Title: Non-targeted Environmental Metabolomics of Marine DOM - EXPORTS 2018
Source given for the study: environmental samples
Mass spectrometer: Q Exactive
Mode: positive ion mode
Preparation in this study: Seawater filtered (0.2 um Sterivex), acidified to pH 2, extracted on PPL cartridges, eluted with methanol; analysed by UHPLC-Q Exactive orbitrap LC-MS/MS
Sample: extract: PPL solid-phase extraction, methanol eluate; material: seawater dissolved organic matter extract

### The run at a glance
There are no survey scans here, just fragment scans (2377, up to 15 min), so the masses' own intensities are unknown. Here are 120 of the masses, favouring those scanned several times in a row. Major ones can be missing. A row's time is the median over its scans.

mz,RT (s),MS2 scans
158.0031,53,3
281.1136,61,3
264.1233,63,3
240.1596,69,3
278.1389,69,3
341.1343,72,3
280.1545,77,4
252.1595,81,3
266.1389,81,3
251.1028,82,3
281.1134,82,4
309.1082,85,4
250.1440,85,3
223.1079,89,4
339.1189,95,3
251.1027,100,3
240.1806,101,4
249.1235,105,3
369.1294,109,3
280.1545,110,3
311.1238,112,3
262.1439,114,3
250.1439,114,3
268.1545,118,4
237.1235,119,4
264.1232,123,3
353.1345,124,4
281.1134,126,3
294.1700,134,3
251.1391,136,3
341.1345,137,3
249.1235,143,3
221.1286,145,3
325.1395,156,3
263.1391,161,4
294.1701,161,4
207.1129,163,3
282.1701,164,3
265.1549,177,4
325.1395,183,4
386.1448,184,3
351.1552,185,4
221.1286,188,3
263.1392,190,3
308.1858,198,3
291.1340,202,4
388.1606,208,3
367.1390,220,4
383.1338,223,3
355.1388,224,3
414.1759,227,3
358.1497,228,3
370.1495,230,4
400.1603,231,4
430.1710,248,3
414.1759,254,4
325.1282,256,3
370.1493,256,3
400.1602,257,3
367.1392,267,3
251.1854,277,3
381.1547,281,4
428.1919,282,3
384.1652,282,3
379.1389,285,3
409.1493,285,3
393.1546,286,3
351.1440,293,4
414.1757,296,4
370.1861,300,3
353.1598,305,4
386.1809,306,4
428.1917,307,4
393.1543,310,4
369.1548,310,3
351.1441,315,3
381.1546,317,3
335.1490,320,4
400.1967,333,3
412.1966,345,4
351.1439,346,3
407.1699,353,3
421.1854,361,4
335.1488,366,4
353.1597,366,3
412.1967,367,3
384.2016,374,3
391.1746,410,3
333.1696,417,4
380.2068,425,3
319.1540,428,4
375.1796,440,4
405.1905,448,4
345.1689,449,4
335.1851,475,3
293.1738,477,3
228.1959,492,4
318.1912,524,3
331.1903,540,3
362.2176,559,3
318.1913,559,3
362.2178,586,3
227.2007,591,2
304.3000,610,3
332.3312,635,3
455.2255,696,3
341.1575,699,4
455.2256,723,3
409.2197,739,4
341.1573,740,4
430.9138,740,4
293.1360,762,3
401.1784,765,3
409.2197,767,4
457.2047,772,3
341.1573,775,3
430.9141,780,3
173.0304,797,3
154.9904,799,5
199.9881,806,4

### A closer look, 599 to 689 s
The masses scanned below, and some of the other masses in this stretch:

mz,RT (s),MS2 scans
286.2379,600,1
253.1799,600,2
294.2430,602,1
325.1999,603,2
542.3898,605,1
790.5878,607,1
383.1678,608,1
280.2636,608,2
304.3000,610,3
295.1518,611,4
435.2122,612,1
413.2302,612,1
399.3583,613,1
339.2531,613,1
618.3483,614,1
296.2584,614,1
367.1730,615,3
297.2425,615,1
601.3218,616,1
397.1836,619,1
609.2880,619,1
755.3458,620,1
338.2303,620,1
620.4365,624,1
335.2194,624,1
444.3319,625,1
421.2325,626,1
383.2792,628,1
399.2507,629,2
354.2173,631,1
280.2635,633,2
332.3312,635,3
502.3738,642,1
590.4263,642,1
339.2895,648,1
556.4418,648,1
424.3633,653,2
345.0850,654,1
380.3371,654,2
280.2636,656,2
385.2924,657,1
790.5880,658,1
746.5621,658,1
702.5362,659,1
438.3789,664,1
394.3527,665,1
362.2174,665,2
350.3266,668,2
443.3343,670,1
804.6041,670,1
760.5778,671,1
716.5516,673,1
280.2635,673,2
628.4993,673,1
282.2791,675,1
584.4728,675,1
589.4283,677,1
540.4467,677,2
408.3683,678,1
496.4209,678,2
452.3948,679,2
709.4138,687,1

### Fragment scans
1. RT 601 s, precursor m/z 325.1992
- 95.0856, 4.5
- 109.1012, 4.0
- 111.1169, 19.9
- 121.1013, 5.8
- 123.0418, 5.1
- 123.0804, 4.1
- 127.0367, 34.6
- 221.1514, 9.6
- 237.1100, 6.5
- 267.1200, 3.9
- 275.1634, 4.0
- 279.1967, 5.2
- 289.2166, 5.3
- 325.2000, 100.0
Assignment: Likely formula C16H30O5 ([M+Na]+, ion C16H30NaO5+). A better scan would help confirm this. Confidence 0.80.
Peaks: 95.0856: C7H11+; 109.1012: C8H13+; 111.1169: C8H15+; 121.1013: C9H13+; 123.0418: C5H8NaO2+; 127.0367: C4H8NaO3+; 221.1514: C12H22NaO2+; 237.1100: C11H18NaO4+; 267.1200: C12H20NaO5+; 325.2000: C16H30NaO5+ precursor

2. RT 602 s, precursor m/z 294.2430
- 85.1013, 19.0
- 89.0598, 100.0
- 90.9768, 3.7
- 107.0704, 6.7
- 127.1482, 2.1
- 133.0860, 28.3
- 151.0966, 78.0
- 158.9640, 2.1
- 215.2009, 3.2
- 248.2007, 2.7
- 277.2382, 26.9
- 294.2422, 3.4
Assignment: Composition C18H32NO2+; not identified further. A better scan would help confirm this.

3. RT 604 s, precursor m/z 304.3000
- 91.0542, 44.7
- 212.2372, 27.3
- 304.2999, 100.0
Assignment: Benzododecinium, CCCCCCCCCCCC[N+](C)(C)Cc1ccccc1 or a close isomer (C21H38N, [M]+). Confidence 0.97. Class: Benzene and substituted derivatives.
Peaks: 91.0542: C7H7+; 212.2372: C14H30N+; 304.2999: C21H38N+ precursor

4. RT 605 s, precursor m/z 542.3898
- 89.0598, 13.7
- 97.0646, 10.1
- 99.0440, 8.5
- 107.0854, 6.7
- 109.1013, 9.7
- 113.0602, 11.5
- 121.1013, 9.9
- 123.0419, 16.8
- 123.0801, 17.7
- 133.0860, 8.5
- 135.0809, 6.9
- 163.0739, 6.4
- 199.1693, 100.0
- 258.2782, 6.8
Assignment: [M+NH4]+ of C26H52O10; best candidate, uncertain: CCCCCCCCCC(=O)OCCOCCOCCOCCOCCOCCOCCOCCO. Confidence 0.70. Class: Fatty Acyls.
Peaks: 89.0598: C4H9O2+; 97.0646: C6H9O+; 99.0440: C5H7O2+; 107.0854: C8H11+; 109.1013: C8H13+; 113.0602: C6H9O2+; 121.1013: C9H13+; 133.0860: C6H13O3+; 135.0809: C9H11O+; 199.1693: C12H23O2+
Ranked candidates for C26H52O10 [M+NH4]+: CCCCCCCCCC(=O)OCCOCCOCCOCCOCCOCCOCCOCCO (0.70); something else (0.30)

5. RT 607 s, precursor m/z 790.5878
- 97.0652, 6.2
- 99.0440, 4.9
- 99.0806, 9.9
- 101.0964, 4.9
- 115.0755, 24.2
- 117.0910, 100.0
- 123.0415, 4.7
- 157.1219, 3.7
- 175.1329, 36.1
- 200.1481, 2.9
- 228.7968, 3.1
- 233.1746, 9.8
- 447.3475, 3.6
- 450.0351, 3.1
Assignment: Likely CC(O)COC(C)COC(C)COC(C)COC(C)COC(C)COC(C)COC(C)COC(C)COC(C)COC(C)COC(C)COC(C)CO (C39H80O14, [M+NH4]+). Confidence 0.75. Class: Organooxygen compounds.
Peaks: 97.0652: C6H9O+; 99.0440: C5H7O2+; 99.0806: C6H11O+; 101.0964: C6H13O+; 115.0755: C6H11O2+; 117.0910: C6H13O2+; 175.1329: C9H19O3+; 233.1746: C12H25O4+
Ranked candidates for C39H80O14 [M+NH4]+: CC(O)COC(C)COC(C)COC(C)COC(C)COC(C)COC(C)COC(C)COC(C)COC(C)COC(C)COC(C)COC(C)CO (0.75); something else (0.25)

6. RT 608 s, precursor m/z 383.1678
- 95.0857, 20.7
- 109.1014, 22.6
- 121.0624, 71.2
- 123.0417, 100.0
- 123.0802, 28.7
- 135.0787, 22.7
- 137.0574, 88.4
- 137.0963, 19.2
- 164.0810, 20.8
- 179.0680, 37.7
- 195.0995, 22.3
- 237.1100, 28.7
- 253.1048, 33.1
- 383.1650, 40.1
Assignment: Best ion formula, uncertain: C17H28NaO8+. Confidence 0.76.
Peaks: 95.0857: C7H11+; 109.1014: C8H13+; 121.0624: C6H10NaO+; 123.0417: C5H8NaO2+; 135.0787: C7H12NaO+; 137.0574: C6H10NaO2+; 137.0963: C9H13O+; 179.0680: C8H12NaO3+; 195.0995: C9H16NaO3+; 237.1100: C11H18NaO4+; 253.1048: C11H18NaO5+; 383.1650: C17H28NaO8+ precursor

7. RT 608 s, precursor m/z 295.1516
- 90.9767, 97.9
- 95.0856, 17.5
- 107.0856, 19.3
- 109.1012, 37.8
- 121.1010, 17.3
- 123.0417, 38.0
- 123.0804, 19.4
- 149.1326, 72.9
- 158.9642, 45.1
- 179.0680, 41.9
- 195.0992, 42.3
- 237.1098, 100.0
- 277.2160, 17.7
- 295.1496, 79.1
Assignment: Small ions: 149.1326 C11H17+, 121.1010 C9H13+, 109.1012 C8H13+, 107.0856 C8H11+, 95.0856 C7H11+.

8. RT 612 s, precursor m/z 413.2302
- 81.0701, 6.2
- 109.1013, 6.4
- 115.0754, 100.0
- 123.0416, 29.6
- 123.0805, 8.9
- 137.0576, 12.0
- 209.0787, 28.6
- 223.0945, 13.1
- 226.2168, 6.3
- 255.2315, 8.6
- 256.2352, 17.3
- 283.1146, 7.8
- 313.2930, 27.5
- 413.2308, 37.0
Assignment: Best ion formula, uncertain: C23H34NaO5+. Confidence 0.56.
Peaks: 81.0701: C6H9+; 109.1013: C8H13+; 115.0754: C6H11O2+; 123.0416: C5H8NaO2+; 137.0576: C6H10NaO2+; 209.0787: C9H14NaO4+; 223.0945: C10H16NaO4+; 255.2315: C16H31O2+; 413.2308: C23H34NaO5+ precursor

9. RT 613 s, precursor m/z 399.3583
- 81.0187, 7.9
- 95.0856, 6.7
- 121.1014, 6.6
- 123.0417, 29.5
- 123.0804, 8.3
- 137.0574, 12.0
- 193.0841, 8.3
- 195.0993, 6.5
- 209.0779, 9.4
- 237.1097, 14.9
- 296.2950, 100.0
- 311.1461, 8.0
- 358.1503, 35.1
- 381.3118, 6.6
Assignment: Likely formula C23H46N2O3 ([M+H]+, ion C23H47N2O3+). Confidence 0.77.
Peaks: 95.0856: C7H11+; 121.1014: C9H13+; 296.2950: C19H38NO+
Ranked candidates for C23H46N2O3 [M+H]+: pendecamaine, CCCCCCCCCCCCCCCC(=O)NCCC[N+](C)(C)CC(=O)[O-] (0.50); something else (0.50)

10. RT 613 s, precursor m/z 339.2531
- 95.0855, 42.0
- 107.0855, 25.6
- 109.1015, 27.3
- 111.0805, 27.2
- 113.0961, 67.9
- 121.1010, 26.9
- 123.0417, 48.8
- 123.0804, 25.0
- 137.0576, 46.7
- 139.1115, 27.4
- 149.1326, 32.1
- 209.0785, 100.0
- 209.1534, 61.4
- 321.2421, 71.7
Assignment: Composition C20H35O4+; not identified further. Confidence 1.00.
Peaks: 95.0855: C7H11+; 107.0855: C8H11+; 109.1015: C8H13+; 111.0805: C7H11O+; 113.0961: C7H13O+; 121.1010: C9H13+; 139.1115: C9H15O+; 149.1326: C11H17+; 209.1534: C13H21O2+; 321.2421: C20H33O3+

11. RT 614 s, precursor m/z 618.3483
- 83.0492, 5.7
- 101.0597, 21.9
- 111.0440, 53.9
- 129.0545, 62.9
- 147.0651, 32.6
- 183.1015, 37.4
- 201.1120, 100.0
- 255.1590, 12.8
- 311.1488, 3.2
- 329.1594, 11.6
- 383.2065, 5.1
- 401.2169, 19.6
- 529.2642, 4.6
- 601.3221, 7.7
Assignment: Likely (AA-BD)3 cyclic, O=C1CCCCC(=O)OCCCCOC(=O)CCCCC(=O)OCCCCOC(=O)CCCCC(=O)OCCCCO1 (C30H48O12, [M+NH4]+). Confidence 0.82. Class: Carboxylic acids and derivatives.
Peaks: 83.0492: C5H7O+; 101.0597: C5H9O2+; 111.0440: C6H7O2+; 129.0545: C6H9O3+; 147.0651: C6H11O4+; 183.1015: C10H15O3+; 201.1120: C10H17O4+; 255.1590: C14H23O4+; 329.1594: C16H25O7+; 383.2065: C20H31O7+; 401.2169: C20H33O8+; 529.2642: C26H41O11+; 601.3221: C30H49O12+
Ranked candidates for C30H48O12 [M+NH4]+: (AA-BD)3 cyclic, O=C1CCCCC(=O)OCCCCOC(=O)CCCCC(=O)OCCCCOC(=O)CCCCC(=O)OCCCCO1 (0.82); something else (0.18)

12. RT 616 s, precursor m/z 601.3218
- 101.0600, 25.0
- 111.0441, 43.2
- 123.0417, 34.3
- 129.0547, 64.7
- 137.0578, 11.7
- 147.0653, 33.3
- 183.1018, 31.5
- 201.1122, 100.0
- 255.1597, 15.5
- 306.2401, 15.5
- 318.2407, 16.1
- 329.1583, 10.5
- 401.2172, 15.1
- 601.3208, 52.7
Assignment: Elutes with scan 11, and the two masses fit one molecule, C30H48O12, as [M+NH4]+ there and [M+H]+ here. Likely (AA-BD)3 cyclic, O=C1CCCCC(=O)OCCCCOC(=O)CCCCC(=O)OCCCCOC(=O)CCCCC(=O)OCCCCO1 (C30H48O12, [M+H]+). Confidence 0.77. Class: Carboxylic acids and derivatives.
Peaks: 101.0600: C5H9O2+; 111.0441: C6H7O2+; 129.0547: C6H9O3+; 147.0653: C6H11O4+; 183.1018: C10H15O3+; 201.1122: C10H17O4+; 255.1597: C14H23O4+; 401.2172: C20H33O8+; 601.3208: C30H49O12+ precursor
Ranked candidates for C30H48O12 [M+H]+: (AA-BD)3 cyclic, O=C1CCCCC(=O)OCCCCOC(=O)CCCCC(=O)OCCCCOC(=O)CCCCC(=O)OCCCCO1 (0.77); something else (0.23)

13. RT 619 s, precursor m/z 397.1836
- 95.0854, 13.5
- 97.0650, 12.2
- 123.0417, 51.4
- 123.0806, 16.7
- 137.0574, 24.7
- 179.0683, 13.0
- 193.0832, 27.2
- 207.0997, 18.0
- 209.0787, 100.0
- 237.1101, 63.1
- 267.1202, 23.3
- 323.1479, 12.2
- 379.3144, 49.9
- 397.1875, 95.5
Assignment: Likely formula C18H30O8 ([M+Na]+, ion C18H30NaO8+). Confidence 0.88.
Peaks: 95.0854: C7H11+; 97.0650: C6H9O+; 123.0417: C5H8NaO2+; 137.0574: C6H10NaO2+; 179.0683: C8H12NaO3+; 193.0832: C9H14NaO3+; 207.0997: C10H16NaO3+; 209.0787: C9H14NaO4+; 237.1101: C11H18NaO4+; 267.1202: C12H20NaO5+; 397.1875: C18H30NaO8+ precursor

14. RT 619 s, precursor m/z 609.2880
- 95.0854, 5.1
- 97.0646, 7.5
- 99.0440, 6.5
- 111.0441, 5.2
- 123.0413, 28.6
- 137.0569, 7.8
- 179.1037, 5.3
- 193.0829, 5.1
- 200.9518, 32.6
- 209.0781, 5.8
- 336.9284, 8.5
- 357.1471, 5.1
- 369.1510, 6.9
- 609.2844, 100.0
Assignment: Small ions: 111.0441 C6H7O2+, 99.0440 C5H7O2+, 97.0646 C6H9O+, 95.0854 C7H11+.

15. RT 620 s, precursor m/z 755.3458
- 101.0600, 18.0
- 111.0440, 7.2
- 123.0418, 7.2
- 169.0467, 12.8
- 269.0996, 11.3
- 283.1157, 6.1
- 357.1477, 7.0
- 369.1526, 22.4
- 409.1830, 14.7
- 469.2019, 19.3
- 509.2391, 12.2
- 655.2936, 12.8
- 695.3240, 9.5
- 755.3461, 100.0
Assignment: Losses from the precursor: C2H4O2 to 695.3240. Small ions: 111.0440 C6H7O2+, 101.0600 C5H9O2+.

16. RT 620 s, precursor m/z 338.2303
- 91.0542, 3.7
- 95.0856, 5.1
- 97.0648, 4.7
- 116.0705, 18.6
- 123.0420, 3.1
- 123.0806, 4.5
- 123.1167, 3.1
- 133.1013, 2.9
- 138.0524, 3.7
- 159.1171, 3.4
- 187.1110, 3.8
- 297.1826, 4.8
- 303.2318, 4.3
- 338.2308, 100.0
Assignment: Best ion formula, uncertain: C17H33NNaO4+. This ion alone may not settle the call. Confidence 0.75.
Peaks: 91.0542: C7H7+; 95.0856: C7H11+; 97.0648: C6H9O+; 116.0705: C5H10NO2+; 123.0420: C5H8NaO2+; 123.1167: C9H15+; 133.1013: C10H13+; 138.0524: C5H9NNaO2+; 159.1171: C12H15+; 338.2308: C17H33NNaO4+ precursor

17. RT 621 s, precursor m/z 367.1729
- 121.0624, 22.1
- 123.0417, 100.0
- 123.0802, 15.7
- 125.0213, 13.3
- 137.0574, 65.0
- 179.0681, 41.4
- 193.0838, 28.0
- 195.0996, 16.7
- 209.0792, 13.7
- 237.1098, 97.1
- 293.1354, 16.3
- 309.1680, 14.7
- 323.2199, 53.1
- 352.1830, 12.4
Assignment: Likely formula C17H28O7 ([M+Na]+, ion C17H28NaO7+). Confidence 0.81.
Peaks: 121.0624: C6H10NaO+; 123.0417: C5H8NaO2+; 125.0213: C4H6NaO3+; 137.0574: C6H10NaO2+; 179.0681: C8H12NaO3+; 193.0838: C9H14NaO3+; 195.0996: C9H16NaO3+; 209.0792: C9H14NaO4+; 237.1098: C11H18NaO4+; 293.1354: C14H22NaO5+; 309.1680: C15H26NaO5+

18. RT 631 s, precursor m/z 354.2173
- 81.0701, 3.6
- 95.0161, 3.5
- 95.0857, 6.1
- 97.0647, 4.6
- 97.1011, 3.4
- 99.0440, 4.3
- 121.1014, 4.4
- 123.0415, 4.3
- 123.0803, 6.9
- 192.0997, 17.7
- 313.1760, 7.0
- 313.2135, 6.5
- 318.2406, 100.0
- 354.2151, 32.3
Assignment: Losses from the precursor: HCl to 318.2406. Small ions: 95.0857 C7H11+.

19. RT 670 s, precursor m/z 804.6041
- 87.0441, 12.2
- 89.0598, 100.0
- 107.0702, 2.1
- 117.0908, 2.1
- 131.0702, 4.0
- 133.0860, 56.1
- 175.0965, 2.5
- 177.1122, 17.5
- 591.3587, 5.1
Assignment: Best ion formula, uncertain: C40H86NO14+. Confidence 0.50. Class: Organooxygen compounds.
Peaks: 87.0441: C4H7O2+; 89.0598: C4H9O2+; 131.0702: C6H11O3+; 133.0860: C6H13O3+; 177.1122: C8H17O4+; 591.3587: C26H55O14+
Ranked candidates for C40H82O14 [M+NH4]+: CCCCCCCCCCCCCCOCCOCCOCCOCCOCCOCCOCCOCCOCCOCCOCCOCCOCCO (0.42); something else (0.58)

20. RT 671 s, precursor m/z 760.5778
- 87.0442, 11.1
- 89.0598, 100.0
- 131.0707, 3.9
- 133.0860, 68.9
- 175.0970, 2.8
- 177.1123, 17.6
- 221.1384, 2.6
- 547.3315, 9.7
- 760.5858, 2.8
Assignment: Likely formula C38H78O13 ([M+NH4]+, ion C38H82NO13+). Confidence 0.81. Class: Organooxygen compounds.
Peaks: 87.0442: C4H7O2+; 89.0598: C4H9O2+; 133.0860: C6H13O3+; 177.1123: C8H17O4+; 547.3315: C24H51O13+; 760.5858: C38H82NO13+ precursor
Ranked candidates for C38H78O13 [M+NH4]+: CCCCCCCCCCCCCCOCCOCCOCCOCCOCCOCCOCCOCCOCCOCCOCCOCCO (0.36); CCCCCCCCCCCCC(C)OCCOCCOCCOCCOCCOCCOCCOCCOCCOCCOCCOCCO (in silico) (0.03); something else (0.61)

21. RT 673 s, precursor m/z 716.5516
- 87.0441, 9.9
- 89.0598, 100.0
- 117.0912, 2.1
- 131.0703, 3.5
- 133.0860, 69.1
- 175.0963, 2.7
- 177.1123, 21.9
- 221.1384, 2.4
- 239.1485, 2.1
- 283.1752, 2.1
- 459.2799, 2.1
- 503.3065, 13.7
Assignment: Tentatively CCCCCCCCCCCCCCOCCOCCOCCOCCOCCOCCOCCOCCOCCOCCOCCO or a related isomer (C36H74O12, [M+NH4]+). Confidence 0.59. Class: Organooxygen compounds. A better scan would help confirm this.
Peaks: 87.0441: C4H7O2+; 89.0598: C4H9O2+; 133.0860: C6H13O3+; 177.1123: C8H17O4+; 503.3065: C22H47O12+

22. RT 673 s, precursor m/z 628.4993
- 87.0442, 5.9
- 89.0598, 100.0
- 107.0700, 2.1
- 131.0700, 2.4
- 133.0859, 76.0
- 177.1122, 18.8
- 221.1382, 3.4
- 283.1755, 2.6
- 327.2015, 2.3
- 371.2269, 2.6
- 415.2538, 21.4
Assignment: Tentatively CCCCCCCCCCCCCCOCCOCCOCCOCCOCCOCCOCCOCCOCCO or a related isomer (C32H66O10, [M+NH4]+). Confidence 0.66. Class: Organooxygen compounds.
Peaks: 87.0442: C4H7O2+; 89.0598: C4H9O2+; 133.0859: C6H13O3+; 177.1122: C8H17O4+; 415.2538: C18H39O10+

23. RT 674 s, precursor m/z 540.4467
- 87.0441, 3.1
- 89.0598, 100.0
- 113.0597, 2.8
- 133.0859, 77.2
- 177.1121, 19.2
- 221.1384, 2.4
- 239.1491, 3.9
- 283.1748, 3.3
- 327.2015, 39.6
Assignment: Tentatively CCCCCCCCCCCCCCOCCOCCOCCOCCOCCOCCOCCO or a related isomer (C28H58O8, [M+NH4]+). Confidence 0.61. Class: Organooxygen compounds.
Peaks: 327.2015: C14H31O8+

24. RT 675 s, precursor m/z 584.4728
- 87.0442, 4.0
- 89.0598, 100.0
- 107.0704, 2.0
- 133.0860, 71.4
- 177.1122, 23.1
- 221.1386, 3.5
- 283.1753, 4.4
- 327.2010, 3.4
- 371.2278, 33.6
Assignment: Tentatively CCCCCCCCCCCCCCOCCOCCOCCOCCOCCOCCOCCOCCO or a related isomer (C30H62O9, [M+NH4]+). Confidence 0.60. Class: Organooxygen compounds.
Peaks: 87.0442: C4H7O2+; 89.0598: C4H9O2+; 133.0860: C6H13O3+; 177.1122: C8H17O4+; 283.1753: C12H27O7+; 371.2278: C16H35O9+

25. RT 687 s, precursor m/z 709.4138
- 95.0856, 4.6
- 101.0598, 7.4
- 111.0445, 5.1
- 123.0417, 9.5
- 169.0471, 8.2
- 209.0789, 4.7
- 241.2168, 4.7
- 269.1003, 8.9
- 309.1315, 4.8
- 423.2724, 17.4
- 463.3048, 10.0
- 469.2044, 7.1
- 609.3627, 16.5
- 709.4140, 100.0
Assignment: Likely formula C36H62O12 ([M+Na]+, ion C36H62NaO12+). Confidence 0.82.
Peaks: 95.0856: C7H11+; 101.0598: C5H9O2+; 111.0445: C6H7O2+; 123.0417: C5H8NaO2+; 169.0471: C6H10NaO4+; 209.0789: C9H14NaO4+; 241.2168: C15H29O2+; 269.1003: C11H18NaO6+; 309.1315: C14H22NaO6+; 423.2724: C22H40NaO6+; 463.3048: C27H43O6+; 469.2044: C21H34NaO10+; 709.4140: C36H62NaO12+ precursor

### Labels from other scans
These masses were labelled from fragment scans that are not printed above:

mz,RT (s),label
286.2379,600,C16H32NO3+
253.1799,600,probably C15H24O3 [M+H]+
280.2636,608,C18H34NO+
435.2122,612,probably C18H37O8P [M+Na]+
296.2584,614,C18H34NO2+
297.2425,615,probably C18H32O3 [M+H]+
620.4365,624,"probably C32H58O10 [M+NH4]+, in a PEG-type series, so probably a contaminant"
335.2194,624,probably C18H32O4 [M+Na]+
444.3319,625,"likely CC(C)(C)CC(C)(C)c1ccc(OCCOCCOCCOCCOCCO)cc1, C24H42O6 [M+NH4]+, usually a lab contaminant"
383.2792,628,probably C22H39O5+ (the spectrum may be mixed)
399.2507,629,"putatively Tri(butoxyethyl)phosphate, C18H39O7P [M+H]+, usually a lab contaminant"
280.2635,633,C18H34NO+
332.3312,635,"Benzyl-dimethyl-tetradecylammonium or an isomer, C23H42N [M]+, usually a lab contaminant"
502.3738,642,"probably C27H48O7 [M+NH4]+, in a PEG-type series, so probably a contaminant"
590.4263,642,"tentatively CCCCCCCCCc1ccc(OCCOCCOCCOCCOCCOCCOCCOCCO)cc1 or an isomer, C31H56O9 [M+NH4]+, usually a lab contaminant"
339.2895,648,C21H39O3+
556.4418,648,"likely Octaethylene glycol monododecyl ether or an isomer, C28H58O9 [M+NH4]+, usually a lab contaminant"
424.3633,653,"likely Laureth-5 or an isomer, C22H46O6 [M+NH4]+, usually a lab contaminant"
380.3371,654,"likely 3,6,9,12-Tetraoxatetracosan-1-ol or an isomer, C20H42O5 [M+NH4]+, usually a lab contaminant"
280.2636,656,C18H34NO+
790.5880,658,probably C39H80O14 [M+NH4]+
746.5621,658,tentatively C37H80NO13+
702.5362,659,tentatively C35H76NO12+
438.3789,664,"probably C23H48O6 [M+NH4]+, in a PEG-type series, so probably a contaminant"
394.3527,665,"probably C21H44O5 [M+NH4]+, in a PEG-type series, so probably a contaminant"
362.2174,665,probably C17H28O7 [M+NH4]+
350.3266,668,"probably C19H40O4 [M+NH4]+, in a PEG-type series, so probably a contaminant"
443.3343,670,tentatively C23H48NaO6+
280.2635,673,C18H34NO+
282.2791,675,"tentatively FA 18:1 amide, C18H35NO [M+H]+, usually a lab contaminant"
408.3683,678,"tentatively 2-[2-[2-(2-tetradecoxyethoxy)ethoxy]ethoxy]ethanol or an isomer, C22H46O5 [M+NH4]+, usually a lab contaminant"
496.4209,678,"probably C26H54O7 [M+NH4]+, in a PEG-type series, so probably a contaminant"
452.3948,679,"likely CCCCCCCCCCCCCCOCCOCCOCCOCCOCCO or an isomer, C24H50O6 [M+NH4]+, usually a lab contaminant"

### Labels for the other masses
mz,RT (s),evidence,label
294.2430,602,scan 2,probably C18H32NO2+
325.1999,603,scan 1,probably C16H30O5 [M+Na]+
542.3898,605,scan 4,"tentatively CCCCCCCCCC(=O)OCCOCCOCCOCCOCCOCCOCCOCCO, C26H52O10 [M+NH4]+, usually a lab contaminant"
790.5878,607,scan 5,"likely CC(O)COC(C)COC(C)COC(C)COC(C)COC(C)COC(C)COC(C)COC(C)COC(C)COC(C)COC(C)COC(C)CO, C39H80O14 [M+NH4]+, usually a lab contaminant"
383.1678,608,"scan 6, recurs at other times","tentatively C17H28NaO8+ (perhaps background, or a peak's tail)"
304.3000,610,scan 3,"Benzododecinium or an isomer, C21H38N [M]+, usually a lab contaminant"
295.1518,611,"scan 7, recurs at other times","unassigned (perhaps background, or a peak's tail)"
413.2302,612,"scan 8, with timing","tentatively C23H34NaO5+, though it may just be [M+H]+ of the molecule that gives 435.2122 (C18H37O8P)"
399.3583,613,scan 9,probably C23H46N2O3 [M+H]+
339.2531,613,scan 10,C20H35O4+
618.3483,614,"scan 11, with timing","probably [M+NH4]+ of the molecule that gives 601.3218 (likely (AA-BD)3 cyclic), usually a lab contaminant"
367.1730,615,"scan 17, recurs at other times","probably C17H28O7 [M+Na]+ (perhaps background, or a peak's tail)"
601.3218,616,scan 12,"likely (AA-BD)3 cyclic, C30H48O12 [M+H]+, usually a lab contaminant"
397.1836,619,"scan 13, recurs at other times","probably C18H30O8 [M+Na]+ (perhaps background, or a peak's tail)"
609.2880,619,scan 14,unassigned
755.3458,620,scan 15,unassigned
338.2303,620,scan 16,tentatively C17H33NNaO4+
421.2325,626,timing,"probably [M+Na]+ of the molecule that gives 399.2507 (putatively Tri(butoxyethyl)phosphate), usually a lab contaminant"
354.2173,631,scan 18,unassigned
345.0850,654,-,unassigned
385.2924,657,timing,"probably [M+Na]+ of the molecule that gives 380.3371 (likely 3,6,9,12-Tetraoxatetracosan-1-ol or an isomer), usually a lab contaminant"
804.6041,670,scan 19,"tentatively C40H86NO14+, in a PEG-type series, so probably a contaminant"
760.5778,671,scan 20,"probably C38H78O13 [M+NH4]+, in a PEG-type series, so probably a contaminant"
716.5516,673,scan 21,"tentatively CCCCCCCCCCCCCCOCCOCCOCCOCCOCCOCCOCCOCCOCCOCCOCCO or an isomer, C36H74O12 [M+NH4]+, usually a lab contaminant"
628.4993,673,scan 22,"tentatively CCCCCCCCCCCCCCOCCOCCOCCOCCOCCOCCOCCOCCOCCO or an isomer, C32H66O10 [M+NH4]+, usually a lab contaminant"
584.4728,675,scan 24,"tentatively CCCCCCCCCCCCCCOCCOCCOCCOCCOCCOCCOCCOCCO or an isomer, C30H62O9 [M+NH4]+, usually a lab contaminant"
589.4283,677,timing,"probably [M+Na]+ of the molecule that gives 584.4728 (tentatively CCCCCCCCCCCCCCOCCOCCOCCOCCOCCOCCOCCOCCO or an isomer), usually a lab contaminant"
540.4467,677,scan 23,"tentatively CCCCCCCCCCCCCCOCCOCCOCCOCCOCCOCCOCCO or an isomer, C28H58O8 [M+NH4]+, usually a lab contaminant"
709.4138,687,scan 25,probably C36H62O12 [M+Na]+

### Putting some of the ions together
- At 616 s, 2 masses probably come from one molecule, likely (AA-BD)3 cyclic (C30H48O12), usually a lab contaminant: 601.3218 [M+H]+ and 618.3483 [M+NH4]+.
- At 629 s, 2 masses probably come from one molecule, putatively Tri(butoxyethyl)phosphate (C18H39O7P), usually a lab contaminant: 399.2507 [M+H]+ and 421.2325 [M+Na]+.
- At 654 s, 2 masses probably come from one molecule, likely 3,6,9,12-Tetraoxatetracosan-1-ol or an isomer (C20H42O5), usually a lab contaminant: 380.3371 [M+NH4]+ and 385.2924 [M+Na]+.
- At 675 s, 2 masses probably come from one molecule, tentatively CCCCCCCCCCCCCCOCCOCCOCCOCCOCCOCCOCCOCCO or an isomer (C30H62O9), usually a lab contaminant: 584.4728 [M+NH4]+ and 589.4283 [M+Na]+.